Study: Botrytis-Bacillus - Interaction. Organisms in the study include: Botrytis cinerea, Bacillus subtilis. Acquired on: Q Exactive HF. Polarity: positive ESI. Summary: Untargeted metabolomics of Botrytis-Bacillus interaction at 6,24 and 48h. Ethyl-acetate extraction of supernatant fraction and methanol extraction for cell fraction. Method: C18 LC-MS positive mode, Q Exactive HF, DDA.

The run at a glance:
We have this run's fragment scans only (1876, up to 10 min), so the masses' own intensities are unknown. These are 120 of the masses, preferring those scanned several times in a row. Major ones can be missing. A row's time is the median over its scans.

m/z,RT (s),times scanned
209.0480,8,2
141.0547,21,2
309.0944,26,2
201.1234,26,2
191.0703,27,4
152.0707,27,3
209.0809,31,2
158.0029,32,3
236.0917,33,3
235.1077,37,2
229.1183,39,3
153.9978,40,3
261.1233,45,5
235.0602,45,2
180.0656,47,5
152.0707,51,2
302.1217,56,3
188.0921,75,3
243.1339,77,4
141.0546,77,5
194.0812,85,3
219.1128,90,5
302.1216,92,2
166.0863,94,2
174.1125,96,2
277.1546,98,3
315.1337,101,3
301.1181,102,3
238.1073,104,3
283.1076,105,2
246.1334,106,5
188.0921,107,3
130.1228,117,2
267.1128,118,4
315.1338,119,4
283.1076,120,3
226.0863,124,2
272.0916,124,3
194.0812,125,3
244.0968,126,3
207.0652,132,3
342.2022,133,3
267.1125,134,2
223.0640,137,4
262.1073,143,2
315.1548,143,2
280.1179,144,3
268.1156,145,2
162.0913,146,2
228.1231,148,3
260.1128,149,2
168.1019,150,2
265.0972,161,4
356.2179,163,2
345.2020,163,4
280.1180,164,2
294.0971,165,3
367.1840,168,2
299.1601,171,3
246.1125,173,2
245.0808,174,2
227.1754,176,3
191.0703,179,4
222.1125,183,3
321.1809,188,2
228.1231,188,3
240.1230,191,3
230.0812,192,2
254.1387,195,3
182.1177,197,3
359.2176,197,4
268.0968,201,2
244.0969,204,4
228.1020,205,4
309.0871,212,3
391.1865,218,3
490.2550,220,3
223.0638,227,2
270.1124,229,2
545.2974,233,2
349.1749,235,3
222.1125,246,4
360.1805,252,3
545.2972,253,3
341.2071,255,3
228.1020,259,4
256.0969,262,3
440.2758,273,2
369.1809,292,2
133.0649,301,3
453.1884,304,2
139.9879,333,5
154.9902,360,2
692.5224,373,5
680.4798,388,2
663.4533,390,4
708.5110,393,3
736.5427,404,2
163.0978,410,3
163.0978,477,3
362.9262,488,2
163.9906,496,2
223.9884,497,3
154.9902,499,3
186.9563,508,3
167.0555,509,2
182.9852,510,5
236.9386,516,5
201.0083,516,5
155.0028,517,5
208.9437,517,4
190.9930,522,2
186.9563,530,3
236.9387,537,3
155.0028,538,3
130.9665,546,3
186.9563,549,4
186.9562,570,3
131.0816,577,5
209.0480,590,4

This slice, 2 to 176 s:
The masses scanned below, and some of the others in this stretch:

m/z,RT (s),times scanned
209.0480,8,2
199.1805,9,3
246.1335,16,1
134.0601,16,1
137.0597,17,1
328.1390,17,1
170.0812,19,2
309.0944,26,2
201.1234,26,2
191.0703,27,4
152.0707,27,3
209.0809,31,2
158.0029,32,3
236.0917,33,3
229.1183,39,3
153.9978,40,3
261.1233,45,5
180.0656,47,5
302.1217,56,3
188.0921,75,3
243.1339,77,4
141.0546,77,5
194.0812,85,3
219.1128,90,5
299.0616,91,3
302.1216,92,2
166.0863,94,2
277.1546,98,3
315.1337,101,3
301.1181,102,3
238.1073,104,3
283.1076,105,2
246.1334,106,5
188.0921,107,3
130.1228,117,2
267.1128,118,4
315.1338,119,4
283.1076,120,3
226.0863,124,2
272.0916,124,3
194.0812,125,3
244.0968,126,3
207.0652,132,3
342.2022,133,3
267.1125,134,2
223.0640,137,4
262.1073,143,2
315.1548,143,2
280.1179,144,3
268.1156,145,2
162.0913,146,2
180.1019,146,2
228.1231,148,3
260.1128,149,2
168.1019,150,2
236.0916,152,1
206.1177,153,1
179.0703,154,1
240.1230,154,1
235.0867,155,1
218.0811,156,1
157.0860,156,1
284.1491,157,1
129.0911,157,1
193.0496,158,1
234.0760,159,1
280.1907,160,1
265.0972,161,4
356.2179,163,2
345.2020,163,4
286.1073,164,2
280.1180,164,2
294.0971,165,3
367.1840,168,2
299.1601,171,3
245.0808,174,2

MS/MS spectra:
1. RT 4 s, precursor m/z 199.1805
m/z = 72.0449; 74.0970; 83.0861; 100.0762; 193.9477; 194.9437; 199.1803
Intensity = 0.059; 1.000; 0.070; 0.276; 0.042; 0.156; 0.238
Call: C11H23N2O+; most likely C11H22N2O as [M+H]+. No structure assigned. Estimated probability 0.95.
Chance of each structure for C11H22N2O [M+H]+:
  3-cyclohexyl-1,1-diethylurea, CCN(CC)C(=O)NC1CCCCC1 20%
  something else 80%
Peaks:
  72.0449: C3H6NO+ (C8H17N lost)
  74.0970: C4H12N+ (C7H11NO lost)
  83.0861: C6H11+ (C5H12N2O lost)
  100.0762: C5H10NO+ (C6H13N lost)
  199.1803: precursor

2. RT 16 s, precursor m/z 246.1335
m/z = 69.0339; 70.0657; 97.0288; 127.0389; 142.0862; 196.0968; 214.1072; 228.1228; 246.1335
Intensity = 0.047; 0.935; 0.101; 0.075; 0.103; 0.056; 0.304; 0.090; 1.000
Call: Composition C11H20NO5+; not identified further. Estimated probability 0.97.
Peaks:
  69.0339: C4H5O+ (C7H15NO4 lost)
  70.0657: C4H8N+ (C7H12O5 lost)
  97.0288: C5H5O2+ (C6H15NO3 lost)
  127.0389: C6H7O3+ (C5H13NO2 lost)
  142.0862: C7H12NO2+ (C4H8O3 lost)
  196.0968: C10H14NO3+
  214.1072: C10H16NO4+ (CH4O lost)
  228.1228: C11H18NO4+ (H2O lost)
  246.1335: precursor

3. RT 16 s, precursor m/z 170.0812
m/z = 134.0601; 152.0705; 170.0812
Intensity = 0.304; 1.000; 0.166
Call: [M+H]+ of C8H11NO3: pyridoxine, Cc1ncc(CO)c(CO)c1O. Estimated probability 0.91. Class: Pyridines and derivatives.
Chance of each structure for C8H11NO3 [M+H]+:
  pyridoxine, Cc1ncc(CO)c(CO)c1O 91%
  something else 9%
Peaks:
  134.0601: C8H8NO+ (2 H2O lost)
  152.0705: C8H10NO2+ (H2O lost)
  170.0812: precursor

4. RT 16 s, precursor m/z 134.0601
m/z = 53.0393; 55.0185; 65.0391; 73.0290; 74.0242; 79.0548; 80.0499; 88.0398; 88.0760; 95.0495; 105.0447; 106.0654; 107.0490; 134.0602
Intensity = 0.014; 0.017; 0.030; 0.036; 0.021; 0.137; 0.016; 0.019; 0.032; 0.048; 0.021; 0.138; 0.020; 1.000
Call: Composition C8H8NO+; not identified further. May be an in-source fragment. Estimated probability 1.00.
Peaks:
  53.0393: C4H5+ (C4H3NO lost)
  55.0185: C3H3O+ (C5H5N lost)
  65.0391: C5H5+ (C3H3NO lost)
  79.0548: C6H7+ (C2HNO lost)
  80.0499: C5H6N+ (C3H2O lost)
  95.0495: C6H7O+ (C2HN lost)
  106.0654: C7H8N+ (CO lost)
  107.0490: C7H7O+ (HCN lost)
  134.0602: precursor

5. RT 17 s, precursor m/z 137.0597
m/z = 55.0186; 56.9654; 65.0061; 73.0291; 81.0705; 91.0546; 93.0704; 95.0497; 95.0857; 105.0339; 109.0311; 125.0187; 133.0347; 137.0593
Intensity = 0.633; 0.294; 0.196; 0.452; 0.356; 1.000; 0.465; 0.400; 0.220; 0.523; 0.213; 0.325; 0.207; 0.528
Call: Composition C8H9O2+; not identified further. May be an in-source fragment. Estimated probability 1.00.
Peaks:
  55.0186: C3H3O+ (C5H6O lost)
  73.0291: C3H5O2+ (C5H4 lost)
  81.0705: C6H9+ (C2O2 lost)
  91.0546: C7H7+ (CH2O2 lost)
  93.0704: C7H9+ (CO2 lost)
  95.0497: C6H7O+ (C2H2O lost)
  105.0339: C7H5O+ (CH4O lost)
  137.0593: precursor

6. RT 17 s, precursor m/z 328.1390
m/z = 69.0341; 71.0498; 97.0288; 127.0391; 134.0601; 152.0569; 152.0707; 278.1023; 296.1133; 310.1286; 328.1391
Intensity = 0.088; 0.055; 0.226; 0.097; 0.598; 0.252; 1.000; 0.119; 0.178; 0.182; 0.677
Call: Composition C15H22NO7+; not identified further. Estimated probability 1.00.
Peaks:
  69.0341: C4H5O+
  71.0498: C4H7O+
  97.0288: C5H5O2+
  127.0391: C6H7O3+
  134.0601: C8H8NO+ (C7H14O6 lost)
  152.0707: C8H10NO2+ (C7H12O5 lost)
  278.1023: C14H16NO5+
  296.1133: C14H18NO6+ (CH4O lost)
  310.1286: C15H20NO6+ (H2O lost)
  328.1391: precursor

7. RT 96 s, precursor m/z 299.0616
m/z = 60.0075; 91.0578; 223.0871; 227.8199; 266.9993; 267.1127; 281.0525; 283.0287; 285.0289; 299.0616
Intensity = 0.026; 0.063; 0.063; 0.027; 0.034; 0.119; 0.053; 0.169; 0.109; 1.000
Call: Best ion formula, uncertain: C12H16N2O3PS+. A better scan would help confirm this.

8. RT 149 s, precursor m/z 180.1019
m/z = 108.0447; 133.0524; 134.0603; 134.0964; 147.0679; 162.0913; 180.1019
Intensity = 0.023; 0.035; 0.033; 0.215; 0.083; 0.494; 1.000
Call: C10H14NO2+; most likely C10H13NO2 as [M+H]+. No structure assigned. Estimated probability 0.92.
Peaks:
  108.0447: C6H6NO+ (C4H8O lost)
  134.0603: C8H8NO+ (C2H6O lost)
  134.0964: C9H12N+ (CH2O2 lost)
  147.0679: C9H9NO+•
  162.0913: C10H12NO+ (H2O lost)
  180.1019: precursor

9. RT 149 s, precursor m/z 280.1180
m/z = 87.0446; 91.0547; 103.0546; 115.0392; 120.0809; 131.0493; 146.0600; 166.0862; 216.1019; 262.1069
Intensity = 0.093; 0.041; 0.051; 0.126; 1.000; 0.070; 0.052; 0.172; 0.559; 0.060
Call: C14H18NO5+; most likely C14H17NO5 as [M+H]+. No structure assigned. Estimated probability 0.98. Class: Carboxylic acids and derivatives.
Chance of each structure for C14H17NO5 [M+H]+:
  5-[[(1S)-1-carboxy-2-phenylethyl]amino]-5-oxopentanoic acid, O=C(O)CCCC(=O)NC(Cc1ccccc1)C(=O)O 14%
  CC(CC(=O)NC(Cc1ccccc1)C(=O)O)C(=O)O (in silico) 4%
  CC(CC(=O)O)C(=O)NC(Cc1ccccc1)C(=O)O (in silico) 4%
  something else 78%
Peaks:
  87.0446: C4H7O2+ (C10H11NO3 lost)
  91.0547: C7H7+ (C7H11NO5 lost)
  103.0546: C8H7+ (C6H11NO5 lost)
  115.0392: C5H7O3+ (C9H11NO2 lost)
  120.0809: C8H10N+ (C6H8O5 lost)
  131.0493: C9H7O+ (C5H11NO4 lost)
  146.0600: C9H8NO+ (C5H10O4 lost)
  166.0862: C9H12NO2+ (C5H6O3 lost)
  216.1019: C13H14NO2+ (CH2O2 + H2O lost)
  262.1069: C14H16NO4+ (H2O lost)

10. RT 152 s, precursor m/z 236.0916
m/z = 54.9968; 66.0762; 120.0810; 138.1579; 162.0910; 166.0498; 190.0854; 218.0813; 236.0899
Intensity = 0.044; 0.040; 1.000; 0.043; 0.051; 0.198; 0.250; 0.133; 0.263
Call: C12H14NO4+; most likely C12H13NO4 as [M+H]+. No structure assigned. Estimated probability 0.94. Class: Carboxylic acids and derivatives.
Chance of each structure for C12H13NO4 [M+H]+:
  2-(2-oxopropanoylamino)-3-phenylpropanoic acid, CC(=O)C(=O)NC(Cc1ccccc1)C(=O)O 12%
  something else 88%
Peaks:
  120.0810: C8H10N+ (C4H4O4 lost)
  162.0910: C10H12NO+ (C2H2O3 lost)
  166.0498: C8H8NO3+ (C4H6O lost)
  218.0813: C12H12NO3+ (H2O lost)
  236.0899: precursor

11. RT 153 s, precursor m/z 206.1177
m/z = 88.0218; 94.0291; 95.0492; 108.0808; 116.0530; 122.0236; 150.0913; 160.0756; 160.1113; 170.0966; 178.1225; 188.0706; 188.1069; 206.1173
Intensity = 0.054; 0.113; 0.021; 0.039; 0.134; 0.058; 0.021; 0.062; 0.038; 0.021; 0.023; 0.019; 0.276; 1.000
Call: Composition C12H16NO2+; not identified further. Estimated probability 0.99.
Peaks:
  94.0291: C5H4NO+ (C7H12O lost)
  95.0492: C6H7O+ (C6H9NO lost)
  108.0808: C7H10N+ (C5H6O2 lost)
  122.0236: C6H4NO2+ (C6H12 lost)
  150.0913: C9H12NO+ (C3H4O lost)
  160.0756: C10H10NO+ (C2H6O lost)
  170.0966: C12H12N+ (2 H2O lost)
  178.1225: C11H16NO+ (CO lost)
  188.1069: C12H14NO+ (H2O lost)
  206.1173: precursor

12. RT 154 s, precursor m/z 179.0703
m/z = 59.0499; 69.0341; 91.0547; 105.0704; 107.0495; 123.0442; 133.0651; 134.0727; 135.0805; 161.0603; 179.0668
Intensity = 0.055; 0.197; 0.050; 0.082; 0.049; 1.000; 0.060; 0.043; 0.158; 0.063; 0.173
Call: Composition C10H11O3+; not identified further. Estimated probability 1.00.
Peaks:
  59.0499: C3H7O+ (C7H4O2 lost)
  69.0341: C4H5O+ (C6H6O2 lost)
  91.0547: C7H7+ (C3H4O3 lost)
  105.0704: C8H9+ (C2H2O3 lost)
  107.0495: C7H7O+ (C3H4O2 lost)
  123.0442: C7H7O2+ (C3H4O lost)
  133.0651: C9H9O+ (CH2O2 lost)
  135.0805: C9H11O+ (CO2 lost)
  161.0603: C10H9O2+ (H2O lost)

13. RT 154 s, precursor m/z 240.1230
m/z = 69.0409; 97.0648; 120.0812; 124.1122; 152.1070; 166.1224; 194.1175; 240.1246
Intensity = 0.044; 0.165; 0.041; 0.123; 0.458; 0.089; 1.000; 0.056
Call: Composition C12H18NO4+; not identified further. Estimated probability 0.99.
Peaks:
  97.0648: C6H9O+ (C6H9NO3 lost)
  120.0812: C8H10N+ (C4H8O4 lost)
  124.1122: C8H14N+ (C4H4O4 lost)
  152.1070: C9H14NO+ (C3H4O3 lost)
  166.1224: C10H16NO+ (C2H2O3 lost)
  194.1175: C11H16NO2+ (CH2O2 lost)
  240.1246: precursor

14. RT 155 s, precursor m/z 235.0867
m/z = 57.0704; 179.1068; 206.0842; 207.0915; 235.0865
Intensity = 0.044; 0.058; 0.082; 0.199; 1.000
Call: Composition C15H11N2O+; not identified further. Estimated probability 1.00.
Peaks:
  206.0842: C14H10N2+•
  207.0915: C14H11N2+ (CO lost)
  235.0865: precursor

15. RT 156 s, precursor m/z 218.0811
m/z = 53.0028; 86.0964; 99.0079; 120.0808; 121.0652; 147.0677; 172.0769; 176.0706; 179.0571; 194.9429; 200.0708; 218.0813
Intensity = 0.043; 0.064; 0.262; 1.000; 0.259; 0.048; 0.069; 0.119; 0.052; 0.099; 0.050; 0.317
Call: Composition C12H12NO3+; not identified further. Estimated probability 1.00.
Chance of each structure for C12H13NO4 [M+H-H2O]+:
  4-[4-(2-hydroxyethyl)anilino]-4-oxobut-2-enoic acid, O=C(O)C=CC(=O)Nc1ccc(CCO)cc1 11%
  something else 89%
Peaks:
  53.0028: C3HO+ (C9H11NO2 lost)
  99.0079: C4H3O3+ (C8H9N lost)
  120.0808: C8H10N+ (C4H2O3 lost)
  121.0652: C8H9O+ (C4H3NO2 lost)
  172.0769: C11H10NO+ (CH2O2 lost)
  176.0706: C10H10NO2+ (C2H2O lost)
  200.0708: C12H10NO2+ (H2O lost)
  218.0813: precursor

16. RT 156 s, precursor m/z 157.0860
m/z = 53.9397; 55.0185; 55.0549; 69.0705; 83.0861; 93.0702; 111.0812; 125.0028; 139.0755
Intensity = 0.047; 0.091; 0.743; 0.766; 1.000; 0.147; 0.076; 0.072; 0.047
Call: Composition C8H13O3+; not identified further. Estimated probability 1.00.
Peaks:
  55.0185: C3H3O+ (C5H10O2 lost)
  55.0549: C4H7+ (C4H6O3 lost)
  69.0705: C5H9+ (C3H4O3 lost)
  83.0861: C6H11+ (C2H2O3 lost)
  93.0702: C7H9+ (CH2O2 + H2O lost)
  111.0812: C7H11O+ (CH2O2 lost)
  139.0755: C8H11O2+ (H2O lost)

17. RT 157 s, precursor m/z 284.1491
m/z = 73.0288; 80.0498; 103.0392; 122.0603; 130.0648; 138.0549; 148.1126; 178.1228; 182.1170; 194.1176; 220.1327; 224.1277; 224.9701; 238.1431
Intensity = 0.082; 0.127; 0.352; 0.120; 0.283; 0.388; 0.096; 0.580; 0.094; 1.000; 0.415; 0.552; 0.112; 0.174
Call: Composition C14H22NO5+; not identified further. Estimated probability 0.93.
Peaks:
  73.0288: C3H5O2+
  80.0498: C5H6N+
  103.0392: C4H7O3+ (C10H15NO2 lost)
  122.0603: C7H8NO+ (C7H14O4 lost)
  130.0648: C9H8N+
  138.0549: C7H8NO2+ (C7H14O3 lost)
  148.1126: C10H14N+ (C4H8O5 lost)
  178.1228: C11H16NO+ (C3H6O4 lost)
  182.1170: C10H16NO2+ (C4H6O3 lost)
  194.1176: C11H16NO2+ (C3H6O3 lost)
  220.1327: C13H18NO2+ (CH2O2 + H2O lost)
  224.1277: C12H18NO3+ (C2H4O2 lost)

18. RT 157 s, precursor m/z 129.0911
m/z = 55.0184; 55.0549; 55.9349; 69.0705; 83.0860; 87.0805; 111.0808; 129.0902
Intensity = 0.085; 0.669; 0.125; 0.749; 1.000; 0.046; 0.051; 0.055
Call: C7H13O2+; most likely C7H12O2 as [M+H]+. No structure assigned. Estimated probability 0.94. Class: Lactones.
Chance of each structure for C7H12O2 [M+H]+:
  CCC1CCCC(=O)O1 4%
  4-butan-2-yloxetan-2-one, CCC(C)C1CC(=O)O1 4%
  CC1CCC(=O)OC1C 4%
  something else 88%
Peaks:
  55.0184: C3H3O+ (C4H10O lost)
  55.0549: C4H7+ (C3H6O2 lost)
  69.0705: C5H9+ (C2H4O2 lost)
  83.0860: C6H11+ (CH2O2 lost)
  87.0805: C5H11O+ (C2H2O lost)
  111.0808: C7H11O+ (H2O lost)
  129.0902: precursor

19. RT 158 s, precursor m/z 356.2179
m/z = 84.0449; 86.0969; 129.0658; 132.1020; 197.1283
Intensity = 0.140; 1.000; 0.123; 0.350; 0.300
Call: Composition C17H30N3O5+; not identified further. Estimated probability 1.00.
Peaks:
  84.0449: C4H6NO+
  86.0969: C5H12N+
  129.0658: C5H9N2O2+
  132.1020: C6H14NO2+
  197.1283: C10H17N2O2+ (C7H13NO3 lost)

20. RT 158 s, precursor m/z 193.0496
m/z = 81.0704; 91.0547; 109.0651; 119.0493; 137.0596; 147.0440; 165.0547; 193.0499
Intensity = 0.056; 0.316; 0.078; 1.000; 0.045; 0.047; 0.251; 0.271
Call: Composition C10H9O4+; not identified further. Estimated probability 1.00.
Peaks:
  91.0547: C7H7+ (C3H2O4 lost)
  109.0651: C7H9O+ (C3O3 lost)
  119.0493: C8H7O+ (C2H2O3 lost)
  137.0596: C8H9O2+ (C2O2 lost)
  147.0440: C9H7O2+ (CH2O2 lost)
  165.0547: C9H9O3+ (CO lost)
  193.0499: precursor

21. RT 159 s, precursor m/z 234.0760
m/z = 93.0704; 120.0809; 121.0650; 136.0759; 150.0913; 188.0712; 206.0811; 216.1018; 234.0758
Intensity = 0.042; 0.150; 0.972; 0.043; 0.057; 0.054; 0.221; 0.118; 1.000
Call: Composition C12H12NO4+; not identified further. Estimated probability 0.99.
Peaks:
  93.0704: C7H9+ (C5H3NO4 lost)
  120.0809: C8H10N+ (C4H2O4 lost)
  121.0650: C8H9O+ (C4H3NO3 lost)
  136.0759: C8H10NO+ (C4H2O3 lost)
  150.0913: C9H12NO+ (C3O3 lost)
  188.0712: C11H10NO2+ (CH2O2 lost)
  206.0811: C11H12NO3+ (CO lost)
  234.0758: precursor

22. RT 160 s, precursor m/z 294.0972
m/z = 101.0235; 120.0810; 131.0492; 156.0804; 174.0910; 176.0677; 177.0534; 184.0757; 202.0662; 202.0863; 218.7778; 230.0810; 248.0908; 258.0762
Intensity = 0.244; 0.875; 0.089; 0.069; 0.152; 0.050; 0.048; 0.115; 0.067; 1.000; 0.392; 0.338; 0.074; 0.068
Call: C14H16NO6+; most likely C14H15NO6 as [M+H]+. No structure assigned. Estimated probability 0.97. Class: Carboxylic acids and derivatives.
Chance of each structure for C14H15NO6 [M+H]+:
  O=C(O)CCC(=O)C(=O)NC(Cc1ccccc1)C(=O)O (in silico) 19%
  O=C(CCC(=O)C(=O)O)NC(Cc1ccccc1)C(=O)O (in silico) 3%
  something else 78%
Peaks:
  101.0235: C4H5O3+ (C10H11NO3 lost)
  120.0810: C8H10N+ (C6H6O6 lost)
  131.0492: C9H7O+ (C5H9NO5 lost)
  156.0804: C11H10N+ (C3H6O6 lost)
  174.0910: C11H12NO+ (C3H4O5 lost)
  184.0757: C12H10NO+ (C2H6O5 lost)
  202.0863: C12H12NO2+ (C2H4O4 lost)
  230.0810: C13H12NO3+ (CH2O2 + H2O lost)
  258.0762: C14H12NO4+ (2 H2O lost)

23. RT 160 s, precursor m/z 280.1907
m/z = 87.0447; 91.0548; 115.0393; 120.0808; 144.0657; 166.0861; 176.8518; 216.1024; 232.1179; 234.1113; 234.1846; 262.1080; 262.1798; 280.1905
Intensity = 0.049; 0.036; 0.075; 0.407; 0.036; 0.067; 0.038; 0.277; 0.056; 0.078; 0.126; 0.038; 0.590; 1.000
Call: Composition C16H26NO3+; not identified further. Estimated probability 0.97.
Peaks:
  87.0447: C4H7O2+ (C12H19NO lost)
  91.0548: C7H7+ (C9H19NO3 lost)
  115.0393: C5H7O3+ (C11H19N lost)
  120.0808: C8H10N+ (C8H16O3 lost)
  144.0657: C6H10NO3+ (C10H16 lost)
  166.0861: C9H12NO2+ (C7H14O lost)
  262.1798: C16H24NO2+ (H2O lost)
  280.1905: precursor

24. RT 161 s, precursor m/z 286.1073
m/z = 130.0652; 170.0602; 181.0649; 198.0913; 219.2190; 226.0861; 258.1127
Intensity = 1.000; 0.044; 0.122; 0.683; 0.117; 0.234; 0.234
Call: Composition C16H16NO4+; not identified further. Estimated probability 1.00.
Peaks:
  130.0652: C9H8N+ (C7H8O4 lost)
  170.0602: C11H8NO+ (C5H8O3 lost)
  181.0649: C13H9O+ (C3H7NO3 lost)
  198.0913: C13H12NO+ (C3H4O3 lost)
  226.0861: C14H12NO2+ (C2H4O2 lost)
  258.1127: C15H16NO3+ (CO lost)

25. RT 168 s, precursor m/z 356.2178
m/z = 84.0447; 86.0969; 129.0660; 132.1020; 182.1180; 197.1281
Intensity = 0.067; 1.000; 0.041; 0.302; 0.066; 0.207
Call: Composition C17H30N3O5+; not identified further. Estimated probability 1.00.
Peaks:
  84.0447: C4H6NO+
  86.0969: C5H12N+
  129.0660: C5H9N2O2+
  132.1020: C6H14NO2+
  182.1180: C10H16NO2+ (C7H14N2O3 lost)
  197.1281: C10H17N2O2+ (C7H13NO3 lost)

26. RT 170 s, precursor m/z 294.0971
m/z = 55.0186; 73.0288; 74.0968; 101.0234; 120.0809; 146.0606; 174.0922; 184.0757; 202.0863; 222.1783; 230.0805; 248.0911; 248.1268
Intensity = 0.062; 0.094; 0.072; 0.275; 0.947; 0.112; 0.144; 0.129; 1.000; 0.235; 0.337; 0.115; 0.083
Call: C14H16NO6+; most likely C14H15NO6 as [M+H]+. No structure assigned. Estimated probability 0.99. Class: Carboxylic acids and derivatives.
Chance of each structure for C14H15NO6 [M+H]+:
  O=C(O)CCC(=O)C(=O)NC(Cc1ccccc1)C(=O)O (in silico) 19%
  O=C(CCC(=O)C(=O)O)NC(Cc1ccccc1)C(=O)O (in silico) 3%
  something else 78%
Peaks:
  55.0186: C3H3O+
  73.0288: C3H5O2+
  101.0234: C4H5O3+ (C10H11NO3 lost)
  120.0809: C8H10N+ (C6H6O6 lost)
  146.0606: C9H8NO+ (C5H8O5 lost)
  174.0922: C11H12NO+ (C3H4O5 lost)
  184.0757: C12H10NO+ (C2H6O5 lost)
  202.0863: C12H12NO2+ (C2H4O4 lost)

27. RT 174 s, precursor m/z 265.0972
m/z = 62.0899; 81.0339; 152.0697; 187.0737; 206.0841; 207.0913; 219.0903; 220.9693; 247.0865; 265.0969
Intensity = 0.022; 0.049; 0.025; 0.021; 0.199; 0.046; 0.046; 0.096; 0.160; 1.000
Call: C16H13N2O2+; most likely C16H12N2O2 as [M+H]+. No structure assigned. Estimated probability 0.96.
Chance of each structure for C16H12N2O2 [M+H]+:
  Perlolyrine, OCc1ccc(-c2nccc3c2[nH]c2ccccc23)o1 45%
  [2-(9H-pyrido[3,4-b]indol-1-yl)furan-3-yl]methanol, OCc1ccoc1-c1nccc2c1[nH]c1ccccc12 25%
  OCc1ccc(-c2nccc3[nH]c4ccccc4c23)o1 6%
  something else 24%
Peaks:
  81.0339: C5H5O+ (C11H8N2O lost)
  206.0841: C14H10N2+•
  207.0913: C14H11N2+ (C2H2O2 lost)
  247.0865: C16H11N2O+ (H2O lost)
  265.0969: precursor

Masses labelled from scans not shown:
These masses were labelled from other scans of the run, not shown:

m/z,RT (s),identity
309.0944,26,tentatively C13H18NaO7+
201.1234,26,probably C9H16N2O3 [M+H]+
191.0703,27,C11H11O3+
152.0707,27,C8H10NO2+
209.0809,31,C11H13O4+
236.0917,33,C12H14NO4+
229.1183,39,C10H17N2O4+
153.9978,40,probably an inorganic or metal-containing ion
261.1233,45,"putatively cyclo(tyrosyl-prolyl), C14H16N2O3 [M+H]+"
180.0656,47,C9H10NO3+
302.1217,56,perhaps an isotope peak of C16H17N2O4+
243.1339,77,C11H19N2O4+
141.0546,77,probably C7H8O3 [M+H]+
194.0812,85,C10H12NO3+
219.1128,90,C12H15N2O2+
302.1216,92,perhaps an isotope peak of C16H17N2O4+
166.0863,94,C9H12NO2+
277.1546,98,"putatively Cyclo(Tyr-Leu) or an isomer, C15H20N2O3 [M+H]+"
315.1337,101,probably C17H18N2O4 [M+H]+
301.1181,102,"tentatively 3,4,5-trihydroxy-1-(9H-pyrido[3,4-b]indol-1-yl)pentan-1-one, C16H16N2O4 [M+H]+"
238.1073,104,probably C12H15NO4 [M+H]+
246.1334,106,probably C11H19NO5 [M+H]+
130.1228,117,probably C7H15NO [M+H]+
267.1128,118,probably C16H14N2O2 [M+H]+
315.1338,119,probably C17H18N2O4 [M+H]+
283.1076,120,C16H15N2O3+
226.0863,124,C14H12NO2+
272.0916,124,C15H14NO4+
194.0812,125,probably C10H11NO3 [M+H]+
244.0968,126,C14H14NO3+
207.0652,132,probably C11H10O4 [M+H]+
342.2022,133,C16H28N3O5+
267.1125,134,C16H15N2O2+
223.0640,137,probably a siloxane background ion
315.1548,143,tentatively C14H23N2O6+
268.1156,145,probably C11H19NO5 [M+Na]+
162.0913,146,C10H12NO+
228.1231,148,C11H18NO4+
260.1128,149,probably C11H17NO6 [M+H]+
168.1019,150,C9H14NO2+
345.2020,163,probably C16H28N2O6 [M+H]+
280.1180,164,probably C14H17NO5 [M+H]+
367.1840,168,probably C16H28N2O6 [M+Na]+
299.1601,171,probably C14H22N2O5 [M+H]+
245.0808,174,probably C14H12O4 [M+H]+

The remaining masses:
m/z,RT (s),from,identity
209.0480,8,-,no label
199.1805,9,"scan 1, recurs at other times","probably C11H22N2O [M+H]+ (perhaps background, or a peak's tail)"
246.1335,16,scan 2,C11H20NO5+
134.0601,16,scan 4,C8H8NO+
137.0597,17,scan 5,C8H9O2+
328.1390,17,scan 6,C15H22NO7+
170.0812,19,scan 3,"pyridoxine, C8H11NO3 [M+H]+"
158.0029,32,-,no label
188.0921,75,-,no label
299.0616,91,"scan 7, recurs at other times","tentatively C12H16N2O3PS+ (perhaps background, or a peak's tail)"
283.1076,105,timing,probably [M+H-H2O]+ of the molecule that gives 301.1181 (C16H16N2O4)
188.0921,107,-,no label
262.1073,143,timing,probably [M+H-H2O]+ of the molecule that gives 280.1179 (C14H17NO5)
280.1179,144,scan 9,probably C14H17NO5 [M+H]+
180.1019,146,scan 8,probably C10H13NO2 [M+H]+
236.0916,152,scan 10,probably C12H13NO4 [M+H]+
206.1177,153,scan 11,C12H16NO2+
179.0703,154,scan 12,C10H11O3+
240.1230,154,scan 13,C12H18NO4+
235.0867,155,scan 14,C15H11N2O+
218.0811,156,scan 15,C12H12NO3+
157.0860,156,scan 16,C8H13O3+
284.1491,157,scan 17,C14H22NO5+
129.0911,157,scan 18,probably C7H12O2 [M+H]+
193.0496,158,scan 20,C10H9O4+
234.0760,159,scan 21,C12H12NO4+
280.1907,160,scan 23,C16H26NO3+
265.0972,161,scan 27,probably C16H12N2O2 [M+H]+
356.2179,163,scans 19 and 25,C17H30N3O5+
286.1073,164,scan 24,C16H16NO4+
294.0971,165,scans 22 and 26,probably C14H15NO6 [M+H]+

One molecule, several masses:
- At 102 s, 2 masses probably come from one molecule, tentatively 3,4,5-trihydroxy-1-(9H-pyrido[3,4-b]indol-1-yl)pentan-1-one (C16H16N2O4): 301.1181 [M+H]+ and 283.1076 [M+H-H2O]+.
- At 144 s, 2 masses probably come from one molecule, C14H17NO5: 280.1179 [M+H]+ and 262.1073 [M+H-H2O]+.